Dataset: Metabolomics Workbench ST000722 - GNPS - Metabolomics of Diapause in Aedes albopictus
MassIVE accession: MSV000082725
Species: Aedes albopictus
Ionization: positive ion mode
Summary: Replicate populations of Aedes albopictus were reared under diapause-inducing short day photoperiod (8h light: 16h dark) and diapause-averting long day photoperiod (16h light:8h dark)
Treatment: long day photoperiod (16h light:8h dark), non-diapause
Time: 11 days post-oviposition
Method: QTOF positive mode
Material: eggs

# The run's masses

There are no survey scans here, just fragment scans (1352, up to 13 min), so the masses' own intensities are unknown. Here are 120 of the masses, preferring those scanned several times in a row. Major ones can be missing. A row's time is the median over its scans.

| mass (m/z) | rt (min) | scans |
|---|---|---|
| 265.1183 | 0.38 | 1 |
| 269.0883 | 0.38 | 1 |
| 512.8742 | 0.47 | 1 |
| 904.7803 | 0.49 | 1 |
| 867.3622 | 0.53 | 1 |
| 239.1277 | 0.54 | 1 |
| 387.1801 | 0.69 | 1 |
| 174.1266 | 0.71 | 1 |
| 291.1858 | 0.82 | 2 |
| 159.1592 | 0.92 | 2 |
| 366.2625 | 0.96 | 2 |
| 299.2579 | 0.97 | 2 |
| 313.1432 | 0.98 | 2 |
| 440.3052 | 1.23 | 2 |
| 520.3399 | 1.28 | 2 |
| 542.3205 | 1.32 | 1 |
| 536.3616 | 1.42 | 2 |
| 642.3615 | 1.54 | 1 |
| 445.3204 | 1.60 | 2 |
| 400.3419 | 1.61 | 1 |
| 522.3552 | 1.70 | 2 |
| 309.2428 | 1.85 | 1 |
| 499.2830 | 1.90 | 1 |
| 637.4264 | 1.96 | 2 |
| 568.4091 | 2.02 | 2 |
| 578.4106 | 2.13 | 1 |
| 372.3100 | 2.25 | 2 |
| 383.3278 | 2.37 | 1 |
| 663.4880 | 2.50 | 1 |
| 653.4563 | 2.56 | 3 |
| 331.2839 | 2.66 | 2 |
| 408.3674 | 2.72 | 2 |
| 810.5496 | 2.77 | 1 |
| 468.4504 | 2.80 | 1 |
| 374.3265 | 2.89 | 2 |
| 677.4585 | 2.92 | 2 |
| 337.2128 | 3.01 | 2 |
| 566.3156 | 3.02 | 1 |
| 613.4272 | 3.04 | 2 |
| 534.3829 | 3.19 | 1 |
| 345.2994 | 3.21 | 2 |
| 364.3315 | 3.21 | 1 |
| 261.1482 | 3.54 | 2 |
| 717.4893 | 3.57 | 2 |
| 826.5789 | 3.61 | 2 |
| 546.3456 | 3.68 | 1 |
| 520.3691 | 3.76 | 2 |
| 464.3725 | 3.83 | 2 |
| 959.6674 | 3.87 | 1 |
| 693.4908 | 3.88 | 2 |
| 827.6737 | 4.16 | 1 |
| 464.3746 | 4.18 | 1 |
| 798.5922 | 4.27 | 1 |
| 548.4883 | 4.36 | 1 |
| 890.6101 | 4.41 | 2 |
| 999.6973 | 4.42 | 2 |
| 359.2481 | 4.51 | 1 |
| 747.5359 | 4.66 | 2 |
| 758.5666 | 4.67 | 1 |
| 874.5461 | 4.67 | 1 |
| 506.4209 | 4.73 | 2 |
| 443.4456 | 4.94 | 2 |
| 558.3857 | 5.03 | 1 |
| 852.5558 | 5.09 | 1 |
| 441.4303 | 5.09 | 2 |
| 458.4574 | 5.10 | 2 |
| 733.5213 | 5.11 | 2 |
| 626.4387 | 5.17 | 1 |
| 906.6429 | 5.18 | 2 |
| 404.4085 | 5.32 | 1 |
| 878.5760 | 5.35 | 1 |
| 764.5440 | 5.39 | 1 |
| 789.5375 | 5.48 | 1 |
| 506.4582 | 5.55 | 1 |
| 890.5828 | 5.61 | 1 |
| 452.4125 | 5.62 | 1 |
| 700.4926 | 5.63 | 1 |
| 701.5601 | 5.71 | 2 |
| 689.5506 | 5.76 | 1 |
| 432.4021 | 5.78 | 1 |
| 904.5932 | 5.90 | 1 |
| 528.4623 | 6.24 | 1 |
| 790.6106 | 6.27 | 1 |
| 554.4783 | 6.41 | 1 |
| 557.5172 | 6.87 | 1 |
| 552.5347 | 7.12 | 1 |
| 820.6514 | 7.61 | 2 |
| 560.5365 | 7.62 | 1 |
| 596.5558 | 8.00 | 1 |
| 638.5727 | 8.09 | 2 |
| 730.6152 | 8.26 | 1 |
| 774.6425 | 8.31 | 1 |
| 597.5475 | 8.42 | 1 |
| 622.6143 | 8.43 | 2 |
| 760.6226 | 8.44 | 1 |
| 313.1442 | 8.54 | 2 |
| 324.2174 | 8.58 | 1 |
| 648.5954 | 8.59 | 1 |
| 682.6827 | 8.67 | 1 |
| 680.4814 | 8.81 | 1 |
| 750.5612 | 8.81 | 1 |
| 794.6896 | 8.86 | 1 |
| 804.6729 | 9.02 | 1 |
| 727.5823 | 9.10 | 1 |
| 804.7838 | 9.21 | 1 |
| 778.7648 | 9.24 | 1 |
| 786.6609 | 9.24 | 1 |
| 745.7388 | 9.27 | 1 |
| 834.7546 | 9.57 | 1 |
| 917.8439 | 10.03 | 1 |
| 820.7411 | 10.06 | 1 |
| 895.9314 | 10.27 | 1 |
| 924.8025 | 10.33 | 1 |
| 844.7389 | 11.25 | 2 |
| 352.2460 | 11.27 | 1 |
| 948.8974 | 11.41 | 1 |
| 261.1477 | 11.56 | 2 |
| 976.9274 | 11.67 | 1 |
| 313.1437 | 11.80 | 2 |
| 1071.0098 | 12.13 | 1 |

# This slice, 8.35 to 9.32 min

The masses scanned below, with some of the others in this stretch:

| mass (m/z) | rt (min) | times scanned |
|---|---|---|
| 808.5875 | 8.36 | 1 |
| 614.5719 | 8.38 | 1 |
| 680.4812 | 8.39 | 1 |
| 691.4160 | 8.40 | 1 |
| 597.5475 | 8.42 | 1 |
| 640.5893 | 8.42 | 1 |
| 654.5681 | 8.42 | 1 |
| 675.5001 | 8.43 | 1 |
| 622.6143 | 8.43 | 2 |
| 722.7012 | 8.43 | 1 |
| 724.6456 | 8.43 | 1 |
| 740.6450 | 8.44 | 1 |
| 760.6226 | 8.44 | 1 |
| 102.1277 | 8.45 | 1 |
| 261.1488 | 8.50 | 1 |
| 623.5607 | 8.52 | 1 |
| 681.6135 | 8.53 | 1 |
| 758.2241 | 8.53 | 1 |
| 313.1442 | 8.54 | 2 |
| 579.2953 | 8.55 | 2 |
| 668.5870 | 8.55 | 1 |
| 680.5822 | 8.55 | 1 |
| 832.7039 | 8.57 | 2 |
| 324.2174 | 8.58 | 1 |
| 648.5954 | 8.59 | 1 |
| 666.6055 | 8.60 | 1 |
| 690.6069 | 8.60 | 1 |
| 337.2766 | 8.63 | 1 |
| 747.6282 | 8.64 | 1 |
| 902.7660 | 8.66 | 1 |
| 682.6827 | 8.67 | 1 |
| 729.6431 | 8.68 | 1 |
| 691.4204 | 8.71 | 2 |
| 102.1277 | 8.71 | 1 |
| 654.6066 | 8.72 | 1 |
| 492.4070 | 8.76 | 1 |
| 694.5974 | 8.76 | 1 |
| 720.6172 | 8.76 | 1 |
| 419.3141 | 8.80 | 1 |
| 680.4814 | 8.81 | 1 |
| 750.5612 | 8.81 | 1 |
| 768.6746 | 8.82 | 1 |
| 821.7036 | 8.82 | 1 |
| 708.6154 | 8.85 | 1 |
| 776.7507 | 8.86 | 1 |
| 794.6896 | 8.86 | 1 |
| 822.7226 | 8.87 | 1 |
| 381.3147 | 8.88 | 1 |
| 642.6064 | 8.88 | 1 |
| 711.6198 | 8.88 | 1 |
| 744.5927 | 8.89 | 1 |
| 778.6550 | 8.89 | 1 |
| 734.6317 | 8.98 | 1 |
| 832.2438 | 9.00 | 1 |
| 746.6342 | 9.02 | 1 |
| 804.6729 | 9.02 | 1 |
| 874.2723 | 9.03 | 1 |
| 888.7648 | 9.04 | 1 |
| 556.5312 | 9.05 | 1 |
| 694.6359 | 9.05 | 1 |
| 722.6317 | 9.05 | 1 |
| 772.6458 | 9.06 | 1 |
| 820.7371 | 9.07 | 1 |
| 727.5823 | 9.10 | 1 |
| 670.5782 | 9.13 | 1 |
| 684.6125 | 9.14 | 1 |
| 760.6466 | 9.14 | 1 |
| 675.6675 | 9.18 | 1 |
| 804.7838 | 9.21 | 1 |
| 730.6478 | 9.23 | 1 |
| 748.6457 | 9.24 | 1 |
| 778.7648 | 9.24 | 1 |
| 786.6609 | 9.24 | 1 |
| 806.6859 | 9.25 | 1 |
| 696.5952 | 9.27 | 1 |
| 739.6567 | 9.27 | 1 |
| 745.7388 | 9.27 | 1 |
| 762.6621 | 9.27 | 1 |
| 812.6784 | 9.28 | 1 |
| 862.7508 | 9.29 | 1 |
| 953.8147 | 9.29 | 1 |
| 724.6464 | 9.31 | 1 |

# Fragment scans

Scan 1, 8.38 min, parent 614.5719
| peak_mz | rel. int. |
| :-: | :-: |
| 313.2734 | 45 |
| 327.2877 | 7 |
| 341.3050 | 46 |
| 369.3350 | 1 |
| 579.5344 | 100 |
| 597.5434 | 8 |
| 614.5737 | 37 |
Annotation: Lipid: DG 16:0_18:0 (C37H72O5, [M+NH4]+).
Peak formulas, by exact mass:
614.5737 = C37H76NO5+ (precursor)
597.5434 = C37H73O5+ loss of NH3
579.5344 = C37H71O4+ loss of H2O + NH3
341.3050 = C21H41O3+
327.2877 = C20H39O3+
313.2734 = C19H37O3+

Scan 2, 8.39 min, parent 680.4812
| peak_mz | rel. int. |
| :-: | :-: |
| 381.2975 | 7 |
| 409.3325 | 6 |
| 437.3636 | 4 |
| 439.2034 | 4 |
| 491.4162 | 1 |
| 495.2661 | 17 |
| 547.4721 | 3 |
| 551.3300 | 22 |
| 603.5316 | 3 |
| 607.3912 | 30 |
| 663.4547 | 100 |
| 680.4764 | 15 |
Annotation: [M+NH4]+ of C42H63O4P, probably Tris(2,4-di-tert-butylphenyl)phosphate, CC(C)(C)c1ccc(OP(=O)(Oc2ccc(C(C)(C)C)cc2C(C)(C)C)Oc2ccc(C(C)(C)C)cc2C(C)(C)C)c(C(C)(C)C)c1. Likely class: Organic phosphoric acids and derivatives.
Structure candidates for C42H63O4P [M+NH4]+, most likely first:
Tris(2,4-di-tert-butylphenyl)phosphate, CC(C)(C)c1ccc(OP(=O)(Oc2ccc(C(C)(C)C)cc2C(C)(C)C)Oc2ccc(C(C)(C)C)cc2C(C)(C)C)c(C(C)(C)C)c1 0.72
tris(3,5-ditert-butylphenyl) phosphate, CC(C)(C)c1cc(OP(=O)(Oc2cc(C(C)(C)C)cc(C(C)(C)C)c2)Oc2cc(C(C)(C)C)cc(C(C)(C)C)c2)cc(C(C)(C)C)c1 0.04
other 0.24
Peak formulas, by exact mass:
680.4764 = C42H67NO4P+ (precursor)
663.4547 = C42H64O4P+ loss of NH3
607.3912 = C38H56O4P+ loss of C4H11N
551.3300 = C34H48O4P+
495.2661 = C30H40O4P+

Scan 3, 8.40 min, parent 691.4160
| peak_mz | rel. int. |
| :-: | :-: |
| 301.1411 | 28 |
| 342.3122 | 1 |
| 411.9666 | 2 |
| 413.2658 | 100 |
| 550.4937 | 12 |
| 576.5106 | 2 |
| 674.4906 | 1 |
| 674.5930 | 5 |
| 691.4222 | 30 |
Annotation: Ion formula probably C40H60NaO8+.

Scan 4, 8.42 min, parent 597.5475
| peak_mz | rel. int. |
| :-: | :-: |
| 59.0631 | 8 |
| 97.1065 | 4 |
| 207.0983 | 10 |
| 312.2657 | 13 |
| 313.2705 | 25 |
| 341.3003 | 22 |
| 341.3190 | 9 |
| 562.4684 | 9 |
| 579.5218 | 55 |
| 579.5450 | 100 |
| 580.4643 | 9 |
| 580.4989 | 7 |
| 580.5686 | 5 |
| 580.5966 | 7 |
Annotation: Appears at about the same time as scan 1, and together they fit one molecule, C37H72O5, as [M+NH4]+ there and [M+H]+ here. That would make the ion C37H73O5+.

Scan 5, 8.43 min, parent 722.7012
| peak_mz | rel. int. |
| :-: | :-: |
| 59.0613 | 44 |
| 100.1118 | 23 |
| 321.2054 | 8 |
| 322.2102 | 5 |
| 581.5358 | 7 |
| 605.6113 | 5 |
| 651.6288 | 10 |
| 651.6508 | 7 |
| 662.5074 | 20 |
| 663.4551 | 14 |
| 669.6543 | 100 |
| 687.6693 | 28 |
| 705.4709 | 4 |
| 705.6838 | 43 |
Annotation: Small ions: 100.1118 C6H14N+, 59.0613 C2H7N2+. No confident formula. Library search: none.

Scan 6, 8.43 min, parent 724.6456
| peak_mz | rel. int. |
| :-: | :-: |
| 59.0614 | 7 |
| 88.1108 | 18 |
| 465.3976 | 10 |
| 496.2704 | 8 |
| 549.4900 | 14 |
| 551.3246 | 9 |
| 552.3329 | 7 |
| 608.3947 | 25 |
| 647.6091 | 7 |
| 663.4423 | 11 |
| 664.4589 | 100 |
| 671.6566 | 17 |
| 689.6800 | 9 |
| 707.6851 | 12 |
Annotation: Ion formula probably C44H86NO6+.

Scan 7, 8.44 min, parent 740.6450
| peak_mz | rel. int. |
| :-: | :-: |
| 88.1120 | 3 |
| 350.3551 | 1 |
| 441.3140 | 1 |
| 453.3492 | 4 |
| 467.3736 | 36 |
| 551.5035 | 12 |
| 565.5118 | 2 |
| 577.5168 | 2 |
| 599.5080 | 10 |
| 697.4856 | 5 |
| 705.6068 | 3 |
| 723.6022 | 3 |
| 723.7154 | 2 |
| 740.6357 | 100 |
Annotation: Ion formula probably C44H86NO7+. This scan alone may not settle the call.
Peak formulas, by exact mass:
740.6357 = C44H86NO7+ (precursor)
577.5168 = C37H69O4+
551.5035 = C35H67O4+
467.3736 = C28H51O5+

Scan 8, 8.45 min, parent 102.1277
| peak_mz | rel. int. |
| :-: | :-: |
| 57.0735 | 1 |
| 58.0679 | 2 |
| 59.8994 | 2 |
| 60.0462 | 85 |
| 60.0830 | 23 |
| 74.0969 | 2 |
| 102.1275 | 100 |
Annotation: Ion formula probably C6H16N+.

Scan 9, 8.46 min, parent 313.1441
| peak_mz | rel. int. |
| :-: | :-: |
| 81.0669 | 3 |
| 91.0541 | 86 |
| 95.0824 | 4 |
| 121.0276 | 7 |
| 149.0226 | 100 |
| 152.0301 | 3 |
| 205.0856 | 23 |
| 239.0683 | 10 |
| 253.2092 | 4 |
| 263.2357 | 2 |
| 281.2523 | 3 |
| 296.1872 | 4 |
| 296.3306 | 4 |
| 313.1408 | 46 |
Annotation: [M+H]+ of C19H20O4; probably Benzyl butyl phthalate, CCCCOC(=O)c1ccccc1C(=O)OCc1ccccc1 or a near isomer.
Structure candidates for C19H20O4 [M+H]+, most likely first:
Benzyl butyl phthalate, CCCCOC(=O)c1ccccc1C(=O)OCc1ccccc1 0.45
other 0.55
Peak formulas, by exact mass:
313.1408 = C19H21O4+ (precursor)
239.0683 = C15H11O3+ loss of C4H10O
205.0856 = C12H13O3+
149.0226 = C8H5O3+
121.0276 = C7H5O2+
91.0541 = C7H7+

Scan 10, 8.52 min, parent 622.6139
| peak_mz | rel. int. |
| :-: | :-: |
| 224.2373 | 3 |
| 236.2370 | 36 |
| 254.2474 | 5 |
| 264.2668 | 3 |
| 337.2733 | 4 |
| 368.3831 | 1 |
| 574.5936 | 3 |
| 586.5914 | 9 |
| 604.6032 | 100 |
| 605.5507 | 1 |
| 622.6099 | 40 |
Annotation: A weak lead: Cer 40:1;O2, C40H79NO3, [M+H]+.
Peak formulas, by exact mass:
622.6099 = C40H80NO3+ (precursor)
604.6032 = C40H78NO2+ loss of H2O
586.5914 = C40H76NO+ loss of 2 H2O
337.2733 = C21H37O3+
254.2474 = C16H32NO+
236.2370 = C16H30N+

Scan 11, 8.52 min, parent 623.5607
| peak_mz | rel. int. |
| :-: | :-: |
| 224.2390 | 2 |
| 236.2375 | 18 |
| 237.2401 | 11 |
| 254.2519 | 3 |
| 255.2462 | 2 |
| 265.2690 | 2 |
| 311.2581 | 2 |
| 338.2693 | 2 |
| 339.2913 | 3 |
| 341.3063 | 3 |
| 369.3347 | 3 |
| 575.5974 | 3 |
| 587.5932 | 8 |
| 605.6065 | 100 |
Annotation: Ion formula C39H75O5+; adduct and structure open. Some main peaks are unassigned, so the spectrum may be mixed.

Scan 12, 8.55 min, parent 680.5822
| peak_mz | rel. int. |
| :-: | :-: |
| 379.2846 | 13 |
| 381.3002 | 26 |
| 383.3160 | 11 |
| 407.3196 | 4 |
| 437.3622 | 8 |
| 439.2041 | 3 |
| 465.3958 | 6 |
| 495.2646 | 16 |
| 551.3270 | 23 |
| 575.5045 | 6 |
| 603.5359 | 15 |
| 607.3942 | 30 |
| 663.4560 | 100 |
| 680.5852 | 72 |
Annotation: Ion formula C41H78NO6+; adduct and structure open. Some main peaks are unassigned, so the spectrum may be mixed.

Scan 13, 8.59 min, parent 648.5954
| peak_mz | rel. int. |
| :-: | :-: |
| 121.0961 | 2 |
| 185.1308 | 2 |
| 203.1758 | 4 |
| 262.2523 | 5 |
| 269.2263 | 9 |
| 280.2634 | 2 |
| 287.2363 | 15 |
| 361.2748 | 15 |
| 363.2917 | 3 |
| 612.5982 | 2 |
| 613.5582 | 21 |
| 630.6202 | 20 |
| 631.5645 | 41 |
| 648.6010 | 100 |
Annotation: Neutral losses: NH3 to 631.5645, H2O + NH3 to 613.5582. No confident formula. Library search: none.

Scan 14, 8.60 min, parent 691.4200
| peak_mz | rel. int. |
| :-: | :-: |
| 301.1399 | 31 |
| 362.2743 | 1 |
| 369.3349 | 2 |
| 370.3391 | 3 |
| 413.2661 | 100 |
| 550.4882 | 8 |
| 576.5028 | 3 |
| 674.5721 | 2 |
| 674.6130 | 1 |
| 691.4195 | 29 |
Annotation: C40H60NaO8+; most likely C40H60O8 as [M+Na]+. No structure assigned.
Peak formulas, by exact mass:
691.4195 = C40H60NaO8+ (precursor)
301.1399 = C16H22NaO4+

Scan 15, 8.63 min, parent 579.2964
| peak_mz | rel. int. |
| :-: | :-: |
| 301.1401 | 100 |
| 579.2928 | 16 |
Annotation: Ion formula probably C32H44NaO8+. This scan alone may not settle the call.
Peak formulas, by exact mass:
579.2928 = C32H44NaO8+ (precursor)
301.1401 = C16H22NaO4+

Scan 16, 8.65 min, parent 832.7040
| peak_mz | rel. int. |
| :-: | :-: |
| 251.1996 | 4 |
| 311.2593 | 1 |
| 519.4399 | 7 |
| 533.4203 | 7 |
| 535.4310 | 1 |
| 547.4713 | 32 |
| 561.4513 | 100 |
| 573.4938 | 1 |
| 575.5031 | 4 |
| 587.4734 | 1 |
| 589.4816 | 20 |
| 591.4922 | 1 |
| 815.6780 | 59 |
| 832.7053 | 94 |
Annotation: Ion formula probably C51H94NO7+.
Peak formulas, by exact mass:
832.7053 = C51H94NO7+ (precursor)
815.6780 = C51H91O7+ loss of NH3
589.4816 = C37H65O5+
575.5031 = C37H67O4+
561.4513 = C35H61O5+
547.4713 = C35H63O4+
533.4203 = C33H57O5+
519.4399 = C33H59O4+

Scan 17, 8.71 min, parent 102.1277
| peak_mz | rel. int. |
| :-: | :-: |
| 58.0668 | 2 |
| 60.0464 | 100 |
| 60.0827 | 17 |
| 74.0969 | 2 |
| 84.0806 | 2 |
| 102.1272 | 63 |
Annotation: Ion formula probably C6H16N+.

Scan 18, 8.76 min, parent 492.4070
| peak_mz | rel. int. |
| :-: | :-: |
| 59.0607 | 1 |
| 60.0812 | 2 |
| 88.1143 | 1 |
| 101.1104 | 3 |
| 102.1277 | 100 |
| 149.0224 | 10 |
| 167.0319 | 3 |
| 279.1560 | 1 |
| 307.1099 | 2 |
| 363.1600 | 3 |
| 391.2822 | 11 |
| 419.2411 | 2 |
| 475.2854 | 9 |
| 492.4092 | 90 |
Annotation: Small ions: 102.1277 C6H16N+. Formula candidates: C30H54NO4+, score 0.35. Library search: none.

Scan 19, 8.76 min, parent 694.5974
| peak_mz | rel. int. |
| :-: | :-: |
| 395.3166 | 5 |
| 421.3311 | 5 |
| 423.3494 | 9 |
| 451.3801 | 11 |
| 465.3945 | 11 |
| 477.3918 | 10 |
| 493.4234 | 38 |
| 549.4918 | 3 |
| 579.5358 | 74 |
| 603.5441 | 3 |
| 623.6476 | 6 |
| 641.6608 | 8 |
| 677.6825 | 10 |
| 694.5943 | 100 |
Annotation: Ion formula probably C42H80NO6+.
Peak formulas, by exact mass:
694.5943 = C42H80NO6+ (precursor)
579.5358 = C37H71O4+
493.4234 = C31H57O4+
477.3918 = C30H53O4+
465.3945 = C29H53O4+
451.3801 = C28H51O4+
421.3311 = C26H45O4+
395.3166 = C24H43O4+

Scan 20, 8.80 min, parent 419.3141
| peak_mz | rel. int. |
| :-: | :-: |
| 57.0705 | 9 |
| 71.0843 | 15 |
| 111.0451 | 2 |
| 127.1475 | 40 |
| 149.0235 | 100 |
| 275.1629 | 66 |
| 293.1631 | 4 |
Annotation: [M+H]+ of C26H42O4; probably Diisononyl phthalate, CC(C)CCCCCCOC(=O)c1ccccc1C(=O)OCCCCCCC(C)C or a near isomer. Likely class: Benzene and substituted derivatives.
Peak formulas, by exact mass:
275.1629 = C17H23O3+
149.0235 = C8H5O3+
127.1475 = C9H19+
71.0843 = C5H11+
57.0705 = C4H9+

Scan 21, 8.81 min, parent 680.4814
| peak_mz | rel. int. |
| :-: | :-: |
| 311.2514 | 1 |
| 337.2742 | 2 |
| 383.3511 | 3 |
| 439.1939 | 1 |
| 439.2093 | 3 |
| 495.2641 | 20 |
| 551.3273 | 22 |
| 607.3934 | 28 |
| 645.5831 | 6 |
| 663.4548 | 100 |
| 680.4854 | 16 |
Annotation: [M+NH4]+ of C42H63O4P, probably Tris(2,4-di-tert-butylphenyl)phosphate, CC(C)(C)c1ccc(OP(=O)(Oc2ccc(C(C)(C)C)cc2C(C)(C)C)Oc2ccc(C(C)(C)C)cc2C(C)(C)C)c(C(C)(C)C)c1. Likely class: Organic phosphoric acids and derivatives.
Structure candidates for C42H63O4P [M+NH4]+, most likely first:
Tris(2,4-di-tert-butylphenyl)phosphate, CC(C)(C)c1ccc(OP(=O)(Oc2ccc(C(C)(C)C)cc2C(C)(C)C)Oc2ccc(C(C)(C)C)cc2C(C)(C)C)c(C(C)(C)C)c1 0.73
tris(3,5-ditert-butylphenyl) phosphate, CC(C)(C)c1cc(OP(=O)(Oc2cc(C(C)(C)C)cc(C(C)(C)C)c2)Oc2cc(C(C)(C)C)cc(C(C)(C)C)c2)cc(C(C)(C)C)c1 0.04
other 0.23
Peak formulas, by exact mass:
680.4854 = C42H67NO4P+ (precursor)
663.4548 = C42H64O4P+ loss of NH3
607.3934 = C38H56O4P+ loss of C4H11N
551.3273 = C34H48O4P+
495.2641 = C30H40O4P+

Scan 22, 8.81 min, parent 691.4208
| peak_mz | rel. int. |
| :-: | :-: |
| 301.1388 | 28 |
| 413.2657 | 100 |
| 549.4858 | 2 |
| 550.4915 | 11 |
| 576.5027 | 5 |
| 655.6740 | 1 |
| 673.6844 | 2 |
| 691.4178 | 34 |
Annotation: Ion formula probably C40H60NaO8+. This scan alone may not settle the call.
Peak formulas, by exact mass:
691.4178 = C40H60NaO8+ (precursor)
301.1388 = C16H22NaO4+

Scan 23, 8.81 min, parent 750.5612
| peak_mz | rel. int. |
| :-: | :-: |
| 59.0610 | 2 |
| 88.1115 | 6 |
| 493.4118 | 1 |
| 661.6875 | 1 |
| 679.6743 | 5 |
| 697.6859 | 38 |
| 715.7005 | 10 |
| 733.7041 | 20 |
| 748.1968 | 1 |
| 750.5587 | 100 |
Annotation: Small ions: 88.1115 C5H14N+, 59.0610 C2H7N2+. No confident formula. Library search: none.

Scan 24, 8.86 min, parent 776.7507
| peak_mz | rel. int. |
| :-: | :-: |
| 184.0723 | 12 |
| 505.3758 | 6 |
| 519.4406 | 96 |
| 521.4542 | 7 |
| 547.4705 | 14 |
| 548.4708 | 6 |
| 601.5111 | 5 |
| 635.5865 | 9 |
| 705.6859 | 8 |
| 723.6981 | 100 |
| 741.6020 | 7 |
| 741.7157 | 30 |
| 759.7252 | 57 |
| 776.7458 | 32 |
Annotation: C50H98NO4+; most likely C50H94O4 as [M+NH4]+. No structure assigned. Likely class: Fatty Acyls.
Structure candidates for C50H94O4 [M+NH4]+, most likely first:
32-[(9Z,12Z)-octadeca-9,12-dienoyl]oxydotriacontanoic acid, CCCCCC=CCC=CCCCCCCCC(=O)OCCCCCCCCCCCCCCCCCCCCCCCCCCCCCCCC(=O)O 0.18
other 0.82
Peak formulas, by exact mass:
776.7458 = C50H98NO4+ (precursor)
759.7252 = C50H95O4+ loss of NH3
741.7157 = C50H93O3+ loss of H2O + NH3
723.6981 = C50H91O2+ loss of 2 H2O + NH3
705.6859 = C50H89O+
521.4542 = C33H61O4+

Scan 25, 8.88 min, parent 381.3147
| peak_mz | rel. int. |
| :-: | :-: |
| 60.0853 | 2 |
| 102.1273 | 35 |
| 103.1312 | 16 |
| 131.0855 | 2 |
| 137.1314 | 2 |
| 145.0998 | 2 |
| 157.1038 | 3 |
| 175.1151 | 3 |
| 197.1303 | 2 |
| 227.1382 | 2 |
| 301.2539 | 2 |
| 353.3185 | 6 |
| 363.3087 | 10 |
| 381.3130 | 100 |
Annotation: Neutral losses: CO to 353.3185. Small ions: 131.0855 C10H11+, 102.1273 C6H16N+. No confident formula. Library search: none.

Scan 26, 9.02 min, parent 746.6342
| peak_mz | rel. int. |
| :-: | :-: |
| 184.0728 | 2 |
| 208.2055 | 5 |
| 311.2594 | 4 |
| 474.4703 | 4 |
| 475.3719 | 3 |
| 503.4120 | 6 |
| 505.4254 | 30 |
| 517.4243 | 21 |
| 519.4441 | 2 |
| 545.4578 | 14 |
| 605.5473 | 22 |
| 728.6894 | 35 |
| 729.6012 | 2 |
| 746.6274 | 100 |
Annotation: Ion formula probably C46H84NO6+. This scan alone may not settle the call.
Peak formulas, by exact mass:
746.6274 = C46H84NO6+ (precursor)
729.6012 = C46H81O6+ loss of NH3
605.5473 = C39H73O4+
545.4578 = C35H61O4+
517.4243 = C33H57O4+
505.4254 = C32H57O4+
503.4120 = C32H55O4+
208.2055 = C14H26N+

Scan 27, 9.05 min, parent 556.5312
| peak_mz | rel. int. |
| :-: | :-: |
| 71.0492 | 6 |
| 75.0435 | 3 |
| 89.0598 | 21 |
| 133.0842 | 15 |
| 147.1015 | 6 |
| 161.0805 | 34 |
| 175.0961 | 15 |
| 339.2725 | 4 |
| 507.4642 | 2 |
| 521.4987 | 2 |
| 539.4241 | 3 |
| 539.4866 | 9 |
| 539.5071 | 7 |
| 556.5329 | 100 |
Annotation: Ion formula probably C34H70NO4+.
Peak formulas, by exact mass:
556.5329 = C34H70NO4+ (precursor)
175.0961 = C8H15O4+
161.0805 = C7H13O4+
147.1015 = C7H15O3+
75.0435 = C3H7O2+
71.0492 = C4H7O+

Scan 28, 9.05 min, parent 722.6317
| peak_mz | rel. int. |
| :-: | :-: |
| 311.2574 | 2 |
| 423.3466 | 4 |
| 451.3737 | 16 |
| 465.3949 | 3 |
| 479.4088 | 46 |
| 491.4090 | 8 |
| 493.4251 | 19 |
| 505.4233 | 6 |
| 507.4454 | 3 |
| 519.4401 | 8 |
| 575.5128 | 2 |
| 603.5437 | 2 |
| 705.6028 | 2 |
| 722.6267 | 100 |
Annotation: Lipid: TG 41:2 (C44H80O6, [M+NH4]+). Only the total of carbons and double bonds is known.
Peak formulas, by exact mass:
722.6267 = C44H84NO6+ (precursor)
705.6028 = C44H81O6+ loss of NH3
519.4401 = C33H59O4+
505.4233 = C32H57O4+
493.4251 = C31H57O4+
491.4090 = C31H55O4+
479.4088 = C30H55O4+
465.3949 = C29H53O4+
423.3466 = C26H47O4+

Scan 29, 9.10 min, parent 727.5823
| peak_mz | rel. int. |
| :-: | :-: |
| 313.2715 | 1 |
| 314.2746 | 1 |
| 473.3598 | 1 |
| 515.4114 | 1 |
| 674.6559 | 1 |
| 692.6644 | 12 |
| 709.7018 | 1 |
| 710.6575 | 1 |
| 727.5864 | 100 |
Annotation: Appears at about the same time as scan 28, and the two masses fit one molecule, C44H80O6, as [M+NH4]+ there and [M+Na]+ here. That would make the ion C44H80NaO6+.

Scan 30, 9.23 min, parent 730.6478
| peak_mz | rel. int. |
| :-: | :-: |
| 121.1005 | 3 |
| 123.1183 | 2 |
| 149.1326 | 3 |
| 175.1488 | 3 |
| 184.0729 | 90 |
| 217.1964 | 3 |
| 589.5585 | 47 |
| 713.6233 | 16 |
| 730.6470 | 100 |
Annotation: Neutral losses: NH3 to 713.6233. Formula candidates: C43H89NO5P+, score 0.11. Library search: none.

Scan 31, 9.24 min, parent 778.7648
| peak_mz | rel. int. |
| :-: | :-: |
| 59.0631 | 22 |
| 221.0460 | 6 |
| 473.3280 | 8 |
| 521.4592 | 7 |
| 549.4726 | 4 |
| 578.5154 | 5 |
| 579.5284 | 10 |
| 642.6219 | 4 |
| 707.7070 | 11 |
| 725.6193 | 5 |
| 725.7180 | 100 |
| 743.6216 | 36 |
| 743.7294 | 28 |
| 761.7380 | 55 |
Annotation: C50H100NO4+; most likely C50H96O4 as [M+NH4]+. No structure assigned. Likely class: Fatty Acyls.
Peak formulas, by exact mass:
761.7380 = C50H97O4+ loss of NH3
743.7294 = C50H95O3+ loss of H2O + NH3
725.7180 = C50H93O2+ loss of 2 H2O + NH3
707.7070 = C50H91O+

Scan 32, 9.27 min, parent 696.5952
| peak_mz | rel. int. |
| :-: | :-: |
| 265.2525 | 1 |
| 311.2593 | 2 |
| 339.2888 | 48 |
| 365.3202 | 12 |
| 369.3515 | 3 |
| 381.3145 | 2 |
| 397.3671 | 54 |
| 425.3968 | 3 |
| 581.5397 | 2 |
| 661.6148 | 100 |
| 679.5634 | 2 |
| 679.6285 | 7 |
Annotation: C45H78NO4+; most likely C45H74O4 as [M+NH4]+. No structure assigned. Likely class: Steroids and steroid derivatives. This scan alone may not settle the call.
Peak formulas, by exact mass:
397.3671 = C25H49O3+
365.3202 = C27H41+
339.2888 = C21H39O3+

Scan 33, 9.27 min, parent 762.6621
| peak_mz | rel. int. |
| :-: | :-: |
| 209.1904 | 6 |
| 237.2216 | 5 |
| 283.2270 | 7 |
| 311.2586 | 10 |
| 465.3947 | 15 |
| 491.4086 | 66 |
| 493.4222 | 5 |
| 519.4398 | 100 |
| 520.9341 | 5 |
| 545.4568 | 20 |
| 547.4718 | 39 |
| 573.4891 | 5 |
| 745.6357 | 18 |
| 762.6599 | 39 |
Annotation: Level 3: TG 44:3 | C47H84O6 | [M+NH4]+.
Peak formulas, by exact mass:
762.6599 = C47H88NO6+ (precursor)
745.6357 = C47H85O6+ loss of NH3
573.4891 = C37H65O4+
547.4718 = C35H63O4+
545.4568 = C35H61O4+
519.4398 = C33H59O4+
493.4222 = C31H57O4+
491.4086 = C31H55O4+
465.3947 = C29H53O4+
311.2586 = C19H35O3+
283.2270 = C17H31O3+
237.2216 = C16H29O+
209.1904 = C14H25O+

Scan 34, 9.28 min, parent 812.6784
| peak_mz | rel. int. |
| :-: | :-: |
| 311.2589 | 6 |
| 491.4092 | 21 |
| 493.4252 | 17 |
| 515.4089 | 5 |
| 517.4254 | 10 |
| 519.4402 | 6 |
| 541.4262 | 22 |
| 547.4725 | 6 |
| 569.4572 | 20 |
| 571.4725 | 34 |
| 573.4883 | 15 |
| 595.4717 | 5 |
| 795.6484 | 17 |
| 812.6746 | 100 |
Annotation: Lipid: TG 48:6 (C51H86O6, [M+NH4]+).
Peak formulas, by exact mass:
812.6746 = C51H90NO6+ (precursor)
795.6484 = C51H87O6+ loss of NH3
595.4717 = C39H63O4+
573.4883 = C37H65O4+
571.4725 = C37H63O4+
569.4572 = C37H61O4+
547.4725 = C35H63O4+
541.4262 = C35H57O4+
519.4402 = C33H59O4+
517.4254 = C33H57O4+
515.4089 = C33H55O4+
493.4252 = C31H57O4+
491.4092 = C31H55O4+
311.2589 = C19H35O3+

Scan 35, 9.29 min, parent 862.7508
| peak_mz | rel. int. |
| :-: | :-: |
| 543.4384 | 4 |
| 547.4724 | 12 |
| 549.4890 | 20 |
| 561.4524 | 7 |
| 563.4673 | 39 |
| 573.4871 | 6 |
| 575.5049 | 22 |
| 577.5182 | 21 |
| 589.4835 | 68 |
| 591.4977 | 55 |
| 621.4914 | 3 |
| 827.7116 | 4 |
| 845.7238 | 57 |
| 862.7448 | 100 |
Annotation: C53H100NO7+; most likely C53H96O7 as [M+NH4]+. No structure assigned. Likely class: Glycerolipids.
Peak formulas, by exact mass:
862.7448 = C53H100NO7+ (precursor)
845.7238 = C53H97O7+ loss of NH3
827.7116 = C53H95O6+ loss of H2O + NH3
591.4977 = C37H67O5+
589.4835 = C37H65O5+
577.5182 = C37H69O4+
575.5049 = C37H67O4+
573.4871 = C37H65O4+
563.4673 = C35H63O5+
561.4524 = C35H61O5+
549.4890 = C35H65O4+
547.4724 = C35H63O4+

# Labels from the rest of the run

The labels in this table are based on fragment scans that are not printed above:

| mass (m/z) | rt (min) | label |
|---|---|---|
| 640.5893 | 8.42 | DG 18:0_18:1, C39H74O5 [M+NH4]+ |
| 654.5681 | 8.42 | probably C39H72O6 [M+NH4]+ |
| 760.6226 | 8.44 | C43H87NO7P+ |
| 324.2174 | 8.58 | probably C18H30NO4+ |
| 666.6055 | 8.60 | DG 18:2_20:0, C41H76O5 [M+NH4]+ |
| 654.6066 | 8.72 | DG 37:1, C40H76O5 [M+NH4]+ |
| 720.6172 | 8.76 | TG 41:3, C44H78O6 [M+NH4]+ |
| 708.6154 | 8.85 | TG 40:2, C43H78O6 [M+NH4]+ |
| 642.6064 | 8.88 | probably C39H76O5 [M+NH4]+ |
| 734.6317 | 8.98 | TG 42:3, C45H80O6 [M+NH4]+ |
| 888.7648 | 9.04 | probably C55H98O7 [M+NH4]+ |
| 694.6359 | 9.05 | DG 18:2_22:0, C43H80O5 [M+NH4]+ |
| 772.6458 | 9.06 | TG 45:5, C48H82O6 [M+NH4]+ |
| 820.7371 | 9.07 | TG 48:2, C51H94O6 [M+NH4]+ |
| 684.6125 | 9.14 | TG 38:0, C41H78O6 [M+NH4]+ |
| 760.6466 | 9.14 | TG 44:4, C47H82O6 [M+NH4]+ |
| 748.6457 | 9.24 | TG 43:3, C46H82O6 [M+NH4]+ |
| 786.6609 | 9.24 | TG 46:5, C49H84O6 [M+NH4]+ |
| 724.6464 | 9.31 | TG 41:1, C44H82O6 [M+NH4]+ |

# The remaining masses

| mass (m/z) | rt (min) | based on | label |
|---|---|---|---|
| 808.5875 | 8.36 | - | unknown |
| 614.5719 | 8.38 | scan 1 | DG 16:0_18:0, C37H72O5 [M+NH4]+ |
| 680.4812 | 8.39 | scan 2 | likely Tris(2,4-di-tert-butylphenyl)phosphate, C42H63O4P [M+NH4]+, usually a lab contaminant |
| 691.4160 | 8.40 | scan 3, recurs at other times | tentatively C40H60NaO8+ (perhaps background, or a peak's tail) |
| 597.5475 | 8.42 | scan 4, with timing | probably [M+H]+ of the molecule that gives 614.5719 (DG 16:0_18:0) |
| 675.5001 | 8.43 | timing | probably [M+K]+ of the molecule that gives 654.5681 (C39H72O6) |
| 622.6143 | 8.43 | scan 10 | tentatively Cer 40:1;O2, C40H79NO3 [M+H]+ |
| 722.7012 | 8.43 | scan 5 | unknown |
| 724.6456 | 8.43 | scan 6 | tentatively C44H86NO6+ |
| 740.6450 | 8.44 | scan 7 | tentatively C44H86NO7+ |
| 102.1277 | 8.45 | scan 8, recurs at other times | tentatively C6H16N+ (perhaps background, or a peak's tail) |
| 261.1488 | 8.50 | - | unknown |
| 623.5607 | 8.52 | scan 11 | probably C39H75O5+ (the spectrum may be mixed) |
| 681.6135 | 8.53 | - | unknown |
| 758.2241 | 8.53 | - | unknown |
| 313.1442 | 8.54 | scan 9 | likely Benzyl butyl phthalate or an isomer, C19H20O4 [M+H]+, usually a lab contaminant |
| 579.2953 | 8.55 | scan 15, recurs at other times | tentatively C32H44NaO8+ (perhaps background, or a peak's tail) |
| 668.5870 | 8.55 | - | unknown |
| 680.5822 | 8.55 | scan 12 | probably C41H78NO6+ (the spectrum may be mixed) |
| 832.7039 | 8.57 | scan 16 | tentatively C51H94NO7+ |
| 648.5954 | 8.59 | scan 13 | unknown |
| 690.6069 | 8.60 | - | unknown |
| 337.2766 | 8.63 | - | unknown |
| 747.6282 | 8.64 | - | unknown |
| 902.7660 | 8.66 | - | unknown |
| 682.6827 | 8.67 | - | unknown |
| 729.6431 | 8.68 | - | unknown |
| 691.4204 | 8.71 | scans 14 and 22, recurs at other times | probably C40H60O8 [M+Na]+ (perhaps background, or a peak's tail) |
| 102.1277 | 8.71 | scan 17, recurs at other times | tentatively C6H16N+ (perhaps background, or a peak's tail) |
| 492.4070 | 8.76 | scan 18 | unknown |
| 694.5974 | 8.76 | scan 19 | tentatively C42H80NO6+ |
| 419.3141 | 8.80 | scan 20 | likely Diisononyl phthalate or an isomer, C26H42O4 [M+H]+, usually a lab contaminant |
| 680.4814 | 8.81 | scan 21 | likely Tris(2,4-di-tert-butylphenyl)phosphate, C42H63O4P [M+NH4]+, usually a lab contaminant |
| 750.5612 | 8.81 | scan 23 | unknown |
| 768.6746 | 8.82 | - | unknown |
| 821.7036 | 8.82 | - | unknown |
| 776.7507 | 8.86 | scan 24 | probably C50H94O4 [M+NH4]+ |
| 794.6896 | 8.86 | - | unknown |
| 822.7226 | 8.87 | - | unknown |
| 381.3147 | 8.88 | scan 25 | unknown |
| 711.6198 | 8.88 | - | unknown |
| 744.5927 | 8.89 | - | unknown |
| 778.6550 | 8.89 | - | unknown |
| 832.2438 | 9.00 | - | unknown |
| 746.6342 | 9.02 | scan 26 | tentatively C46H84NO6+ |
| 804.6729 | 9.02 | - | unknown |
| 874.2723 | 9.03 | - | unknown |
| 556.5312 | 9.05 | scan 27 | tentatively C34H70NO4+ |
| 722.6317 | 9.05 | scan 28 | TG 41:2, C44H80O6 [M+NH4]+ |
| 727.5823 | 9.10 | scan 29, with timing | probably [M+Na]+ of the molecule that gives 722.6317 (TG 41:2) |
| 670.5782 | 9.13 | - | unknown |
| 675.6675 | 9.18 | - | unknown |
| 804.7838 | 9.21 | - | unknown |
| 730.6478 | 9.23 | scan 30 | unknown |
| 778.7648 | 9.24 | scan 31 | probably C50H96O4 [M+NH4]+ |
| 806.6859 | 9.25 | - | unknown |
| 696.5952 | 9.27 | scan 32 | probably C45H74O4 [M+NH4]+ |
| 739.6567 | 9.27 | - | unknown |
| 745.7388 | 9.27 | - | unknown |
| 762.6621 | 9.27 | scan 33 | TG 44:3, C47H84O6 [M+NH4]+ |
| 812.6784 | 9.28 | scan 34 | TG 48:6, C51H86O6 [M+NH4]+ |
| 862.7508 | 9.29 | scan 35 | probably C53H96O7 [M+NH4]+ |
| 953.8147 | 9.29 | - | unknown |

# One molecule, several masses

- At 8.38 min, 2 masses probably come from one molecule, DG 16:0_18:0 (C37H72O5): 614.5719 [M+NH4]+ and 597.5475 [M+H]+.
- At 8.42 min, 2 masses probably come from one molecule, C39H72O6: 654.5681 [M+NH4]+ and 675.5001 [M+K]+.
- At 9.05 min, 2 masses probably come from one molecule, TG 41:2 (C44H80O6): 722.6317 [M+NH4]+ and 727.5823 [M+Na]+.